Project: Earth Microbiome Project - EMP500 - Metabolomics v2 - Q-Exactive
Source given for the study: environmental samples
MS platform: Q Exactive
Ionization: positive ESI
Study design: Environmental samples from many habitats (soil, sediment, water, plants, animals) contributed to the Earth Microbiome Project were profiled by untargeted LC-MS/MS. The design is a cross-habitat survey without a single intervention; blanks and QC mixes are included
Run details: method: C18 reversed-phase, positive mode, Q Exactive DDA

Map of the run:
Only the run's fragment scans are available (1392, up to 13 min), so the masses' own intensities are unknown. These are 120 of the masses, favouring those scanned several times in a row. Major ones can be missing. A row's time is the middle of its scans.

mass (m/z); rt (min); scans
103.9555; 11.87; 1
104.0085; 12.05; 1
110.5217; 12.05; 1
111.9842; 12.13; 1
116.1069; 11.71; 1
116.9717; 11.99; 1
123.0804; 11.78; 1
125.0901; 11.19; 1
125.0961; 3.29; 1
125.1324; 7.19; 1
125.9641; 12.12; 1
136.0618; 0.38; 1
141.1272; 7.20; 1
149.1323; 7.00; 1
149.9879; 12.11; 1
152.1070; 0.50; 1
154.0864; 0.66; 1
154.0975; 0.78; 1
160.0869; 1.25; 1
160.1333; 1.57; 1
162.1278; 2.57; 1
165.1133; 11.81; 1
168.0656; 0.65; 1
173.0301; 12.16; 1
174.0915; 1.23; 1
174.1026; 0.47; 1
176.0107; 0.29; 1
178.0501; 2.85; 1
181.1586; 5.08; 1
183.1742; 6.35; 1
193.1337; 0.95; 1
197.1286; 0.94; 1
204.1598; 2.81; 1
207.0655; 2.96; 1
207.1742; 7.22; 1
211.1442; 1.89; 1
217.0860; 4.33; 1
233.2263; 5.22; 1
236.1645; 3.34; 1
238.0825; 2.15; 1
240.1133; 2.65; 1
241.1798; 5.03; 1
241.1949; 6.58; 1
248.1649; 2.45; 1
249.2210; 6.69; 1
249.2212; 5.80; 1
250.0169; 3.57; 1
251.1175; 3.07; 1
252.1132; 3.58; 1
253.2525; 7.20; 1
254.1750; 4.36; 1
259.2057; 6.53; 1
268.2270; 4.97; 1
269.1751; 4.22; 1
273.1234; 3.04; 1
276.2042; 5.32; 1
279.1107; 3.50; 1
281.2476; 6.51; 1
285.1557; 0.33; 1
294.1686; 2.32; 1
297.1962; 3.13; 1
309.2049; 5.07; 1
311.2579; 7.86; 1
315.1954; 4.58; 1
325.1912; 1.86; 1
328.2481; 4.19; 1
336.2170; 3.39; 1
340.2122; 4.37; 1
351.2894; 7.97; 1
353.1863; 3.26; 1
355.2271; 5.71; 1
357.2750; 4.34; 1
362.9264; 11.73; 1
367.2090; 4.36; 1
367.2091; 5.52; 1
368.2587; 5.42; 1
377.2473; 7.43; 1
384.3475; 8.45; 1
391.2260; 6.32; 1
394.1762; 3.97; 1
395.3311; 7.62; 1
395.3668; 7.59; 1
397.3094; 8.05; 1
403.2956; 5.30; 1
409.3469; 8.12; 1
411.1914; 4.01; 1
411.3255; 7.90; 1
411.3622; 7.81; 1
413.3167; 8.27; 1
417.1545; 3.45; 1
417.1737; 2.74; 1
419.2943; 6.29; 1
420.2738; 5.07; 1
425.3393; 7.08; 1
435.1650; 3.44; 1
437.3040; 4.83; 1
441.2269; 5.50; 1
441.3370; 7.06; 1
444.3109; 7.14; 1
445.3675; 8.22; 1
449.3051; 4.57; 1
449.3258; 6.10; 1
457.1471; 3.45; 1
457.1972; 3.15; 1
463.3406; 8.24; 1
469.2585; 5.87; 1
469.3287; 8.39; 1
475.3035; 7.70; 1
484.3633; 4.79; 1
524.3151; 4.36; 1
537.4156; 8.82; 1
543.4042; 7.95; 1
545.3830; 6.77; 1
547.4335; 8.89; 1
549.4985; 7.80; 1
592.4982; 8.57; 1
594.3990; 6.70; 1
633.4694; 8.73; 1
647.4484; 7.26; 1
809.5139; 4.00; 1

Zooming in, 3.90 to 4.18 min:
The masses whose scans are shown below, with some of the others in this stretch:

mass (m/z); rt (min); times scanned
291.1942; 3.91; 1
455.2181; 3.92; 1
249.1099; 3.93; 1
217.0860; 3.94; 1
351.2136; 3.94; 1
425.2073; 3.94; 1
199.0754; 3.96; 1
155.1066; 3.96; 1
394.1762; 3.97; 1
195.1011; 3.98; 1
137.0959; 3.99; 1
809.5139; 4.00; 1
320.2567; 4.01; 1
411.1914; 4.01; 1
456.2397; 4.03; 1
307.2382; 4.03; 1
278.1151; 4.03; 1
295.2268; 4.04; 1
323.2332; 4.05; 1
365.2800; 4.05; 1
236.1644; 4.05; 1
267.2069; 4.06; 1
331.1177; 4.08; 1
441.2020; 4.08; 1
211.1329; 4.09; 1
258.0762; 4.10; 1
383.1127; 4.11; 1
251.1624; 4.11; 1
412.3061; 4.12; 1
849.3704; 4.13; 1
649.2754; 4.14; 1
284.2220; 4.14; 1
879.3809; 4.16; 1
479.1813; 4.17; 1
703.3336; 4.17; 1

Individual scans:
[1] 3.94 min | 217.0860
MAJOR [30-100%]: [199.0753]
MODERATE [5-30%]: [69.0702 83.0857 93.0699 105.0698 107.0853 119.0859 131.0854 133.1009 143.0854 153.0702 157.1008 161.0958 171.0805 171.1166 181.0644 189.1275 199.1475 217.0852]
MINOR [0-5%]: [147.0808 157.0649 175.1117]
Composition C13H13O3+; not identified further.
Peak assignments:
- 69.0702: C5H9+
- 93.0699: C7H9+
- 105.0698: C8H9+
- 119.0859: C9H11+ (C4H2O3 lost)
- 131.0854: C10H11+ (C3H2O3 lost)
- 133.1009: C10H13+ (C3O3 lost)
- 143.0854: C11H11+ (C2H2O3 lost)
- 147.0808: C10H11O+ (C3H2O2 lost)
- 153.0702: C12H9+ (CH2O2 + H2O lost)
- 157.0649: C11H9O+ (C2H4O2 lost)
- 161.0958: C11H13O+ (C2O2 lost)
- 171.0805: C12H11O+ (CH2O2 lost)
- 181.0644: C13H9O+ (2 H2O lost)
- 199.0753: C13H11O2+ (H2O lost)
- 217.0852: C13H13O3+ precursor

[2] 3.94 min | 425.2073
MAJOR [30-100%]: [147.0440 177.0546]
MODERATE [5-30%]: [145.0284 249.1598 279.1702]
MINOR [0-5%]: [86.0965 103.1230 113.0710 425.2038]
Likely formula C24H28N2O5 ([M+H]+, ion C24H29N2O5+).
Peak assignments:
- 145.0284: C9H5O2+
- 147.0440: C9H7O2+
- 177.0546: C10H9O3+
- 249.1598: C14H21N2O2+
- 279.1702: C15H23N2O3+
- 425.2038: C24H29N2O5+ precursor
Ranked candidates for C24H28N2O5 [M+H]+:
- COc1cc(C=CC(=O)NCCCCCNC(=O)C=Cc2ccc(O)cc2)ccc1O (in silico), p=0.22
- not listed, p=0.78

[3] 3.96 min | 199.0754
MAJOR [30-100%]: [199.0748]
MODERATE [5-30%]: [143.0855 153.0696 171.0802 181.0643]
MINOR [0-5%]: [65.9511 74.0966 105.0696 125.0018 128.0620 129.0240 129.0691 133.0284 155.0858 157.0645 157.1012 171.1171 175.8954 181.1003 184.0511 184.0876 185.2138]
Composition C13H11O2+; not identified further.
Peak assignments:
- 128.0620: C10H8+•
- 129.0691: C10H9+ (C3H2O2 lost)
- 133.0284: C8H5O2+ (C5H6 lost)
- 143.0855: C11H11+ (C2O2 lost)
- 153.0696: C12H9+ (CH2O2 lost)
- 155.0858: C12H11+ (CO2 lost)
- 157.0645: C11H9O+ (C2H2O lost)
- 171.0802: C12H11O+ (CO lost)
- 181.0643: C13H9O+ (H2O lost)
- 199.0748: C13H11O2+ precursor

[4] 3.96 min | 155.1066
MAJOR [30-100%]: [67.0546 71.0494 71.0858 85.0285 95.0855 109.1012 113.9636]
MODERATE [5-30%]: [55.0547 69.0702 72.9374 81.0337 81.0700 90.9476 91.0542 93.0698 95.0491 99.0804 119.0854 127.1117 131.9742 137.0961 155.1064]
Composition C9H15O2+; not identified further.
Peak assignments:
- 55.0547: C4H7+
- 67.0546: C5H7+ (C4H8O2 lost)
- 69.0702: C5H9+ (C4H6O2 lost)
- 71.0494: C4H7O+ (C5H8O lost)
- 71.0858: C5H11+ (C4H4O2 lost)
- 81.0337: C5H5O+ (C4H10O lost)
- 81.0700: C6H9+ (C3H6O2 lost)
- 85.0285: C4H5O2+ (C5H10 lost)
- 91.0542: C7H7+
- 93.0698: C7H9+ (C2H6O2 lost)
- 95.0491: C6H7O+ (C3H8O lost)
- 95.0855: C7H11+ (C2H4O2 lost)
- 99.0804: C6H11O+ (C3H4O lost)
- 109.1012: C8H13+ (CH2O2 lost)
- 119.0854: C9H11+ (2 H2O lost)
- 127.1117: C8H15O+ (CO lost)
- 137.0961: C9H13O+ (H2O lost)
- 155.1064: C9H15O2+ precursor
Ranked candidates:
- 5-pentyl-3H-furan-2-one, CCCCCC1=CCC(=O)O1 as [M+H]+, p=0.10
- 4-oxononanoic acid, CCCCCC(=O)CCC(=O)O as [M+H-H2O]+, p=0.06
- not listed, p=0.84

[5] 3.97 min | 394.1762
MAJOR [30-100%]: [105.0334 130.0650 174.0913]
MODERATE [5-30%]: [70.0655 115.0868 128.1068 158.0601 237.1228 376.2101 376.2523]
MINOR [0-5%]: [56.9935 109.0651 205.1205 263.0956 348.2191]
Likely formula C22H23N3O4 ([M+H]+, ion C22H24N3O4+).
Peak assignments:
- 70.0655: C4H8N+
- 105.0334: C7H5O+
- 109.0651: C7H9O+
- 115.0868: C5H11N2O+
- 128.1068: C7H14NO+
- 130.0650: C9H8N+
- 158.0601: C10H8NO+
- 174.0913: C11H12NO+
- 237.1228: C12H17N2O3+
Ranked candidates for C22H23N3O4 [M+H]+:
- O=C(Cc1c[nH]c2ccccc12)NC(CCCNC(=O)c1ccccc1)C(=O)O (in silico), p=0.12
- O=C(Cc1c[nH]c2ccccc12)NCCCC(NC(=O)c1ccccc1)C(=O)O (in silico), p=0.07
- not listed, p=0.81

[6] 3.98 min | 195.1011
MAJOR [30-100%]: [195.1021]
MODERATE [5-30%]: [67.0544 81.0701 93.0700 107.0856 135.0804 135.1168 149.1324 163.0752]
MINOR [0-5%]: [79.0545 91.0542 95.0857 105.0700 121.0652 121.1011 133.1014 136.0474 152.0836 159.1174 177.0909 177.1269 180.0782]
Composition C11H15O3+; not identified further.
Peak assignments:
- 67.0544: C5H7+
- 79.0545: C6H7+
- 81.0701: C6H9+
- 91.0542: C7H7+
- 93.0700: C7H9+
- 95.0857: C7H11+
- 105.0700: C8H9+ (C3H6O3 lost)
- 107.0856: C8H11+ (C3H4O3 lost)
- 121.0652: C8H9O+ (C3H6O2 lost)
- 133.1014: C10H13+ (CH2O3 lost)
- 135.0804: C9H11O+ (C2H4O2 lost)
- 152.0836: C9H12O2+•
- 163.0752: C10H11O2+ (CH4O lost)
- 177.0909: C11H13O2+ (H2O lost)
- 180.0782: C10H12O3+•
- 195.1021: C11H15O3+ precursor

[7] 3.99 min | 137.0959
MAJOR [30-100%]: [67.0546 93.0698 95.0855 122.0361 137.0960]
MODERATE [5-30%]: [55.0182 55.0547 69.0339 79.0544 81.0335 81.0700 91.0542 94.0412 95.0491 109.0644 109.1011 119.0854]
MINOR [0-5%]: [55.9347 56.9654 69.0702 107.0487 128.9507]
Composition C9H13O+; not identified further.
Peak assignments:
- 55.0182: C3H3O+ (C6H10 lost)
- 55.0547: C4H7+ (C5H6O lost)
- 67.0546: C5H7+ (C4H6O lost)
- 69.0339: C4H5O+ (C5H8 lost)
- 69.0702: C5H9+ (C4H4O lost)
- 79.0544: C6H7+ (C3H6O lost)
- 81.0335: C5H5O+ (C4H8 lost)
- 81.0700: C6H9+ (C3H4O lost)
- 91.0542: C7H7+ (C2H6O lost)
- 93.0698: C7H9+ (C2H4O lost)
- 94.0412: C6H6O+•
- 95.0491: C6H7O+ (C3H6 lost)
- 95.0855: C7H11+ (C2H2O lost)
- 107.0487: C7H7O+ (C2H6 lost)
- 109.0644: C7H9O+ (C2H4 lost)
- 109.1011: C8H13+ (CO lost)
- 119.0854: C9H11+ (H2O lost)
- 137.0960: C9H13O+ precursor

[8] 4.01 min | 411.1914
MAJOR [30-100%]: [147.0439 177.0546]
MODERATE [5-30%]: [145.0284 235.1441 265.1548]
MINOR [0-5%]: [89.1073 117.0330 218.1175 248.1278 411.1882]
[M+H]+ of C23H26N2O5, probably COc1cc(C=CC(=O)NCCCCNC(=O)C=Cc2ccc(O)cc2)ccc1O. Likely class: Cinnamic acids and derivatives.
Peak assignments:
- 145.0284: C9H5O2+
- 147.0439: C9H7O2+ coumaroyl acylium
- 177.0546: C10H9O3+ feruloyl acylium
- 218.1175: C13H16NO2+
- 235.1441: C13H19N2O2+
- 265.1548: C14H21N2O3+
- 411.1882: C23H27N2O5+ precursor
Ranked candidates for C23H26N2O5 [M+H]+:
- COc1cc(C=CC(=O)NCCCCNC(=O)C=Cc2ccc(O)cc2)ccc1O, p=0.73
- Coumaroyl feruloylputrescine, COc1cc(C=CC(=O)N(CCCCN)C(=O)C=Cc2ccc(O)cc2)ccc1O, p=0.04
- not listed, p=0.23

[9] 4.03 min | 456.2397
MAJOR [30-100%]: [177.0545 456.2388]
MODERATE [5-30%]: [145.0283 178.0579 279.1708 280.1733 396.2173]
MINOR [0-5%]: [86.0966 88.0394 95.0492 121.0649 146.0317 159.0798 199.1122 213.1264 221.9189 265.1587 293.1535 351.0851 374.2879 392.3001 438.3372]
Ion formula probably C21H39NNaO6S+. Another ion of the same compound would help confirm this.
Peak assignments:
- 86.0966: C5H12N+
- 88.0394: C3H6NO2+
- 145.0283: C9H5O2+
- 177.0545: C10H9O3+
- 280.1733: C16H26NOS+
- 293.1535: C15H26NaO2S+
- 396.2173: C19H35NNaO4S+ (C2H4O2 lost)
- 456.2388: C21H39NNaO6S+ precursor

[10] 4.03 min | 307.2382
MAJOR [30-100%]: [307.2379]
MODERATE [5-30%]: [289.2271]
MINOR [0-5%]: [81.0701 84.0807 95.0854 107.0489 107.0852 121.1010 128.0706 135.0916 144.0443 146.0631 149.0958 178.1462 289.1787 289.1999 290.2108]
Composition C18H31N2O2+; not identified further.
Peak assignments:
- 81.0701: C6H9+
- 84.0807: C5H10N+
- 95.0854: C7H11+
- 107.0489: C7H7O+
- 107.0852: C8H11+
- 128.0706: C6H10NO2+
- 135.0916: C8H11N2+
- 144.0443: C9H6NO+
- 149.0958: C10H13O+
- 289.2271: C18H29N2O+ (H2O lost)
- 290.2108: C18H28NO2+ (NH3 lost)
- 307.2379: C18H31N2O2+ precursor

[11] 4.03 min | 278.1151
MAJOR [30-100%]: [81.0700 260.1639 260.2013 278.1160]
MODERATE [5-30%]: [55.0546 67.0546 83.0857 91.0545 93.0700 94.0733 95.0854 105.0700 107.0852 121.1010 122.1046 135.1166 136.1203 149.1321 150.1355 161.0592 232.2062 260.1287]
Composition C16H17NNaO2+; not identified further. Another ion of the same compound would help confirm this.

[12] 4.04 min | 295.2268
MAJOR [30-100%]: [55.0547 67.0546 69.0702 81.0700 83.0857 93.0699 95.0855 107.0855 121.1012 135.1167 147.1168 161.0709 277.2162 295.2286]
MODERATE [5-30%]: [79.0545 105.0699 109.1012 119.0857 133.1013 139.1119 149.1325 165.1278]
Composition C18H31O3+; not identified further.
Peak assignments:
- 55.0547: C4H7+
- 67.0546: C5H7+
- 69.0702: C5H9+
- 79.0545: C6H7+
- 81.0700: C6H9+
- 83.0857: C6H11+
- 93.0699: C7H9+
- 95.0855: C7H11+
- 105.0699: C8H9+
- 107.0855: C8H11+
- 109.1012: C8H13+
- 119.0857: C9H11+
- 133.1013: C10H13+
- 135.1167: C10H15+
- 139.1119: C9H15O+
- 147.1168: C11H15+
- 149.1325: C11H17+
- 165.1278: C11H17O+
- 277.2162: C18H29O2+ (H2O lost)
- 295.2286: C18H31O3+ precursor

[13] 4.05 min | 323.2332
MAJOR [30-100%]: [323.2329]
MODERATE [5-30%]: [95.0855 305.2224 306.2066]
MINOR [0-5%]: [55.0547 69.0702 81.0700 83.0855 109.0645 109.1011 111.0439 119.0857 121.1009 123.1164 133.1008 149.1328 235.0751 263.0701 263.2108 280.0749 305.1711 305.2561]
Ion formula probably C18H31N2O3+. Another ion of the same compound would help confirm this.
Peak assignments:
- 55.0547: C4H7+
- 69.0702: C5H9+
- 81.0700: C6H9+
- 83.0855: C6H11+
- 95.0855: C7H11+
- 109.0645: C7H9O+
- 109.1011: C8H13+
- 111.0439: C6H7O2+
- 119.0857: C9H11+
- 123.1164: C9H15+
- 133.1008: C10H13+
- 149.1328: C11H17+
- 263.2108: C16H27N2O+ (C2H4O2 lost)
- 305.2224: C18H29N2O2+ (H2O lost)
- 306.2066: C18H28NO3+ (NH3 lost)
- 323.2329: C18H31N2O3+ precursor

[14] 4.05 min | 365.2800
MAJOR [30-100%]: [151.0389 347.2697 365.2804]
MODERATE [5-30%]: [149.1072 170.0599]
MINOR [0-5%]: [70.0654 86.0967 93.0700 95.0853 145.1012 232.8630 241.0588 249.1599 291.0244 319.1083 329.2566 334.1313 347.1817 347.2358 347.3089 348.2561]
Likely formula C21H36N2O3 ([M+H]+, ion C21H37N2O3+).
Peak assignments:
- 149.1072: C9H13N2+
- 151.0389: C8H7O3+
- 170.0599: C11H8NO+
- 249.1599: C14H21N2O2+
- 347.2697: C21H35N2O2+ (H2O lost)
- 365.2804: C21H37N2O3+ precursor

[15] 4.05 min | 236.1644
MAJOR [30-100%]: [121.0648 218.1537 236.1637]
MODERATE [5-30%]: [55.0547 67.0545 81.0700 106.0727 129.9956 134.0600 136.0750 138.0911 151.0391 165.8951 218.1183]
Likely formula C14H21NO2 ([M+H]+, ion C14H22NO2+). Likely class: Phenols.
Peak assignments:
- 55.0547: C4H7+
- 67.0545: C5H7+
- 81.0700: C6H9+
- 121.0648: C8H9O+
- 134.0600: C8H8NO+
- 136.0750: C8H10NO+
- 138.0911: C8H12NO+ (C6H10O lost)
- 218.1537: C14H20NO+ (H2O lost)
- 236.1637: C14H22NO2+ precursor

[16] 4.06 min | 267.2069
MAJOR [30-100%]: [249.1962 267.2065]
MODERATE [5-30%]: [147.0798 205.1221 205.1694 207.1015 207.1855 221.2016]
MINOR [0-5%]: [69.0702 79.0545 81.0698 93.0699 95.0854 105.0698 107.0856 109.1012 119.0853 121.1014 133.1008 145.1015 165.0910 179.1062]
Ion formula probably C15H27N2O2+.
Peak assignments:
- 69.0702: C5H9+
- 119.0853: C9H11+
- 133.1008: C10H13+
- 165.0910: C10H13O2+
- 205.1694: C13H21N2+ (C2H6O2 lost)
- 207.1855: C13H23N2+ (C2H4O2 lost)
- 221.2016: C14H25N2+ (CH2O2 lost)
- 249.1962: C15H25N2O+ (H2O lost)
- 267.2065: C15H27N2O2+ precursor

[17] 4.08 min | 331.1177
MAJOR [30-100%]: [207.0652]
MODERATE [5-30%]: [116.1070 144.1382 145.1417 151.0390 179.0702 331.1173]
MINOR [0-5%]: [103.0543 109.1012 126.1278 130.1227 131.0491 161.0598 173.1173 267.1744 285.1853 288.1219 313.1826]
Likely formula C18H18O6 ([M+H]+, ion C18H19O6+).
Peak assignments:
- 151.0390: C8H7O3+
- 179.0702: C10H11O3+
- 207.0652: C11H11O4+
- 331.1173: C18H19O6+ precursor
Ranked candidates for C18H18O6 [M+H]+:
- 1,4-bis(2-hydroxy-4-methoxyphenyl)butane-1,4-dione, COc1ccc(C(=O)CCC(=O)c2ccc(OC)cc2O)c(O)c1, p=0.08
- COc1cc(C(=O)CCC(=O)c2ccc(O)c(OC)c2)ccc1O (in silico), p=0.04
- bis(2-methoxyphenyl) butanedioate, COc1ccccc1OC(=O)CCC(=O)Oc1ccccc1OC, p=0.03
- not listed, p=0.85

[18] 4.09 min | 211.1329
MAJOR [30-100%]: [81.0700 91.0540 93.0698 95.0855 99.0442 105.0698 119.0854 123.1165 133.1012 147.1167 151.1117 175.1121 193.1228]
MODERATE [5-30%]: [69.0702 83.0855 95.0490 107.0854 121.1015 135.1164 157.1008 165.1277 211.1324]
Composition C12H19O3+; not identified further.
Peak assignments:
- 69.0702: C5H9+
- 81.0700: C6H9+
- 83.0855: C6H11+
- 91.0540: C7H7+
- 93.0698: C7H9+
- 95.0490: C6H7O+
- 95.0855: C7H11+
- 99.0442: C5H7O2+
- 105.0698: C8H9+
- 107.0854: C8H11+
- 119.0854: C9H11+ (C3H8O3 lost)
- 123.1165: C9H15+ (C3H4O3 lost)
- 133.1012: C10H13+ (C2H6O3 lost)
- 135.1164: C10H15+ (C2H4O3 lost)
- 147.1167: C11H15+ (CH2O2 + H2O lost)
- 151.1117: C10H15O+ (C2H4O2 lost)
- 157.1008: C12H13+ (3 H2O lost)
- 165.1277: C11H17O+ (CH2O2 lost)
- 175.1121: C12H15O+ (2 H2O lost)
- 193.1228: C12H17O2+ (H2O lost)
- 211.1324: C12H19O3+ precursor

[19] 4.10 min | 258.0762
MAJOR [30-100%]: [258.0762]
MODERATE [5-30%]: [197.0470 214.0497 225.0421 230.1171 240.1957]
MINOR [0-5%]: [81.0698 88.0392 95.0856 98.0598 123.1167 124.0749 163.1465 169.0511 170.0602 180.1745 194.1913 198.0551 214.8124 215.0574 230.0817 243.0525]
Likely formula C14H11NO4 ([M+H]+, ion C14H12NO4+).
Peak assignments:
- 88.0392: C3H6NO2+
- 170.0602: C11H8NO+ (C3H4O3 lost)
- 197.0470: C12H7NO2+•
- 198.0551: C12H8NO2+ (C2H4O2 lost)
- 214.0497: C12H8NO3+ (C2H4O lost)
- 215.0574: C12H9NO3+•
- 225.0421: C13H7NO3+•
- 230.0817: C13H12NO3+ (CO lost)
- 243.0525: C13H9NO4+•
- 258.0762: C14H12NO4+ precursor
Ranked candidates for C14H11NO4 [M+H]+:
- 1,3-dihydroxy-5-methoxy-10H-acridin-9-one, COc1cccc2c(=O)c3c(O)cc(O)cc3[nH]c12, p=0.06
- 1,3-dihydroxy-8-methoxy-10H-acridin-9-one, COc1cccc2[nH]c3cc(O)cc(O)c3c(=O)c12, p=0.05
- 1,3-dihydroxy-7-methoxy-10H-acridin-9-one, COc1ccc2[nH]c3cc(O)cc(O)c3c(=O)c2c1, p=0.05
- 1,7-dihydroxy-3-methoxy-10H-acridin-9-one, COc1cc(O)c2c(=O)c3cc(O)ccc3[nH]c2c1, p=0.04
- not listed, p=0.80

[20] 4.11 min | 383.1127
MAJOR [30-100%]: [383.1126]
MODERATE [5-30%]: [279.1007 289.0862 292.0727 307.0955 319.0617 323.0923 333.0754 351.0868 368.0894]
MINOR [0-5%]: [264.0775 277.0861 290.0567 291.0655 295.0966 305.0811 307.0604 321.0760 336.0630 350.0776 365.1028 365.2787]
Composition C21H19O7+; not identified further.
Peak assignments:
- 264.0775: C17H12O3+•
- 277.0861: C18H13O3+
- 279.1007: C18H15O3+
- 289.0862: C19H13O3+ (C2H6O4 lost)
- 290.0567: C18H10O4+•
- 291.0655: C18H11O4+ (C3H8O3 lost)
- 292.0727: C18H12O4+•
- 295.0966: C18H15O4+ (C3H4O3 lost)
- 305.0811: C19H13O4+ (C2H6O3 lost)
- 307.0604: C18H11O5+ (C3H8O2 lost)
- 307.0955: C19H15O4+ (C2H4O3 lost)
- 321.0760: C19H13O5+ (C2H6O2 lost)
- 323.0923: C19H15O5+ (C2H4O2 lost)
- 333.0754: C20H13O5+
- 336.0630: C19H12O6+•
- 350.0776: C20H14O6+•
- 351.0868: C20H15O6+ (CH4O lost)
- 365.1028: C21H17O6+ (H2O lost)
- 368.0894: C20H16O7+•
- 383.1126: C21H19O7+ precursor

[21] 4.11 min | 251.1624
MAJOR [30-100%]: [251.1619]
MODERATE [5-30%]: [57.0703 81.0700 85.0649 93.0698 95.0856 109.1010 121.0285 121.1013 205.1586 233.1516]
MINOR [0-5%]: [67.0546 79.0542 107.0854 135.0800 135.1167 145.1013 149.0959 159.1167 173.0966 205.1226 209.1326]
Losses from the precursor: H2O to 233.1516. By mass alone: 159.1167 C12H15+, 149.0959 C10H13O+, 145.1013 C11H13+, 135.1167 C10H15+, 135.0800 C9H11O+, 109.1010 C8H13+, 107.0854 C8H11+, 95.0856 C7H11+, 93.0698 C7H9+, 85.0649 C5H9O+, 81.0700 C6H9+, 79.0542 C6H7+, 67.0546 C5H7+, 57.0703 C4H9+. Formula: undetermined. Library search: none.

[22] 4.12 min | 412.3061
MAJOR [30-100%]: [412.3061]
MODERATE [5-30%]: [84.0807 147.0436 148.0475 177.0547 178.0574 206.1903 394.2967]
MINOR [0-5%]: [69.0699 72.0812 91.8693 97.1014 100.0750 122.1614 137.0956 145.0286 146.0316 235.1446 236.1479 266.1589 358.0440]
Ion formula probably C23H42NO5+.
Peak assignments:
- 69.0699: C5H9+
- 72.0812: C4H10N+
- 84.0807: C5H10N+
- 97.1014: C7H13+
- 100.0750: C5H10NO+
- 137.0956: C9H13O+
- 145.0286: C9H5O2+
- 147.0436: C9H7O2+
- 177.0547: C10H9O3+
- 206.1903: C14H24N+
- 412.3061: C23H42NO5+ precursor

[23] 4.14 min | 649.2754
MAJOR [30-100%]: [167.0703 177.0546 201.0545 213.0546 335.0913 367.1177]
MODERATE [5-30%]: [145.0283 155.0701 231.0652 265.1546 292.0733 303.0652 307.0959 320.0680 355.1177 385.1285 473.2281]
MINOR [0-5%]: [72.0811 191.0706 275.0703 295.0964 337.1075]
Likely formula C35H40N2O10 ([M+H]+, ion C35H41N2O10+).
Peak assignments:
- 72.0811: C4H10N+
- 145.0283: C9H5O2+
- 155.0701: C8H11O3+
- 167.0703: C9H11O3+
- 177.0546: C10H9O3+
- 191.0706: C11H11O3+
- 201.0545: C12H9O3+
- 213.0546: C13H9O3+
- 231.0652: C13H11O4+
- 265.1546: C14H21N2O3+
- 303.0652: C19H11O4+
- 307.0959: C19H15O4+
- 320.0680: C19H12O5+•
- 335.0913: C20H15O5+
- 337.1075: C20H17O5+
- 355.1177: C20H19O6+
- 367.1177: C21H19O6+
- 385.1285: C21H21O7+
- 473.2281: C25H33N2O7+
Ranked candidates for C35H40N2O10 [M+H]+:
- COc1cc(C=CC(=O)NCCCCNC(=O)C=Cc2cc(OC)c3c(c2)C(CO)C(c2cc(OC)c(O)c(OC)c2)O3)ccc1O (in silico), p=0.10
- not listed, p=0.90

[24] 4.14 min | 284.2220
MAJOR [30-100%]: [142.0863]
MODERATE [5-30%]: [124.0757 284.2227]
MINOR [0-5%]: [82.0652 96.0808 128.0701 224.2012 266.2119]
Composition C16H30NO3+; not identified further.
Peak assignments:
- 82.0652: C5H8N+
- 124.0757: C7H10NO+
- 142.0863: C7H12NO2+
- 224.2012: C14H26NO+ (C2H4O2 lost)
- 284.2227: C16H30NO3+ precursor

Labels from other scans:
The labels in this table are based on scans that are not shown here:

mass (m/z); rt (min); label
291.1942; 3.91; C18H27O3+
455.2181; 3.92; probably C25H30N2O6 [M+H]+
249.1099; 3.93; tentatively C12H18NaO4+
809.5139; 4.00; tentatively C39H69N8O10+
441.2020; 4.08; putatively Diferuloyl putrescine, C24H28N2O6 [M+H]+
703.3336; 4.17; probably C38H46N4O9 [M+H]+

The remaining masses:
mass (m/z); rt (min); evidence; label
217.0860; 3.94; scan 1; C13H13O3+
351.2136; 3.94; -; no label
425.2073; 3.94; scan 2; probably C24H28N2O5 [M+H]+
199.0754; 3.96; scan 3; C13H11O2+
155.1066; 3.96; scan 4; C9H15O2+
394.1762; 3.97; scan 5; probably C22H23N3O4 [M+H]+
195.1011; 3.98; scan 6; C11H15O3+
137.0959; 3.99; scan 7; C9H13O+
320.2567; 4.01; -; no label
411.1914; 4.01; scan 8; likely COc1cc(C=CC(=O)NCCCCNC(=O)C=Cc2ccc(O)cc2)ccc1O, C23H26N2O5 [M+H]+
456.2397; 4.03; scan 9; tentatively C21H39NNaO6S+
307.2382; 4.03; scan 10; C18H31N2O2+
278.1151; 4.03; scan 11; probably C16H17NNaO2+
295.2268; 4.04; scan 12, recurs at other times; C18H31O3+ (perhaps background, or a peak's tail)
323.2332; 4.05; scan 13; tentatively C18H31N2O3+
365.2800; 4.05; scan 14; probably C21H36N2O3 [M+H]+
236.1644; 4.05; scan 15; probably C14H21NO2 [M+H]+
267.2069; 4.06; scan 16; tentatively C15H27N2O2+
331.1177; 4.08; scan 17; probably C18H18O6 [M+H]+
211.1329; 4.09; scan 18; C12H19O3+
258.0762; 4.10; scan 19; probably C14H11NO4 [M+H]+
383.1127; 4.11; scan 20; C21H19O7+
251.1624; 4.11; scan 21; no label
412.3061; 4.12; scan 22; tentatively C23H42NO5+
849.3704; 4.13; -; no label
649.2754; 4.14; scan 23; probably C35H40N2O10 [M+H]+
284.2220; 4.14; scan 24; C16H30NO3+
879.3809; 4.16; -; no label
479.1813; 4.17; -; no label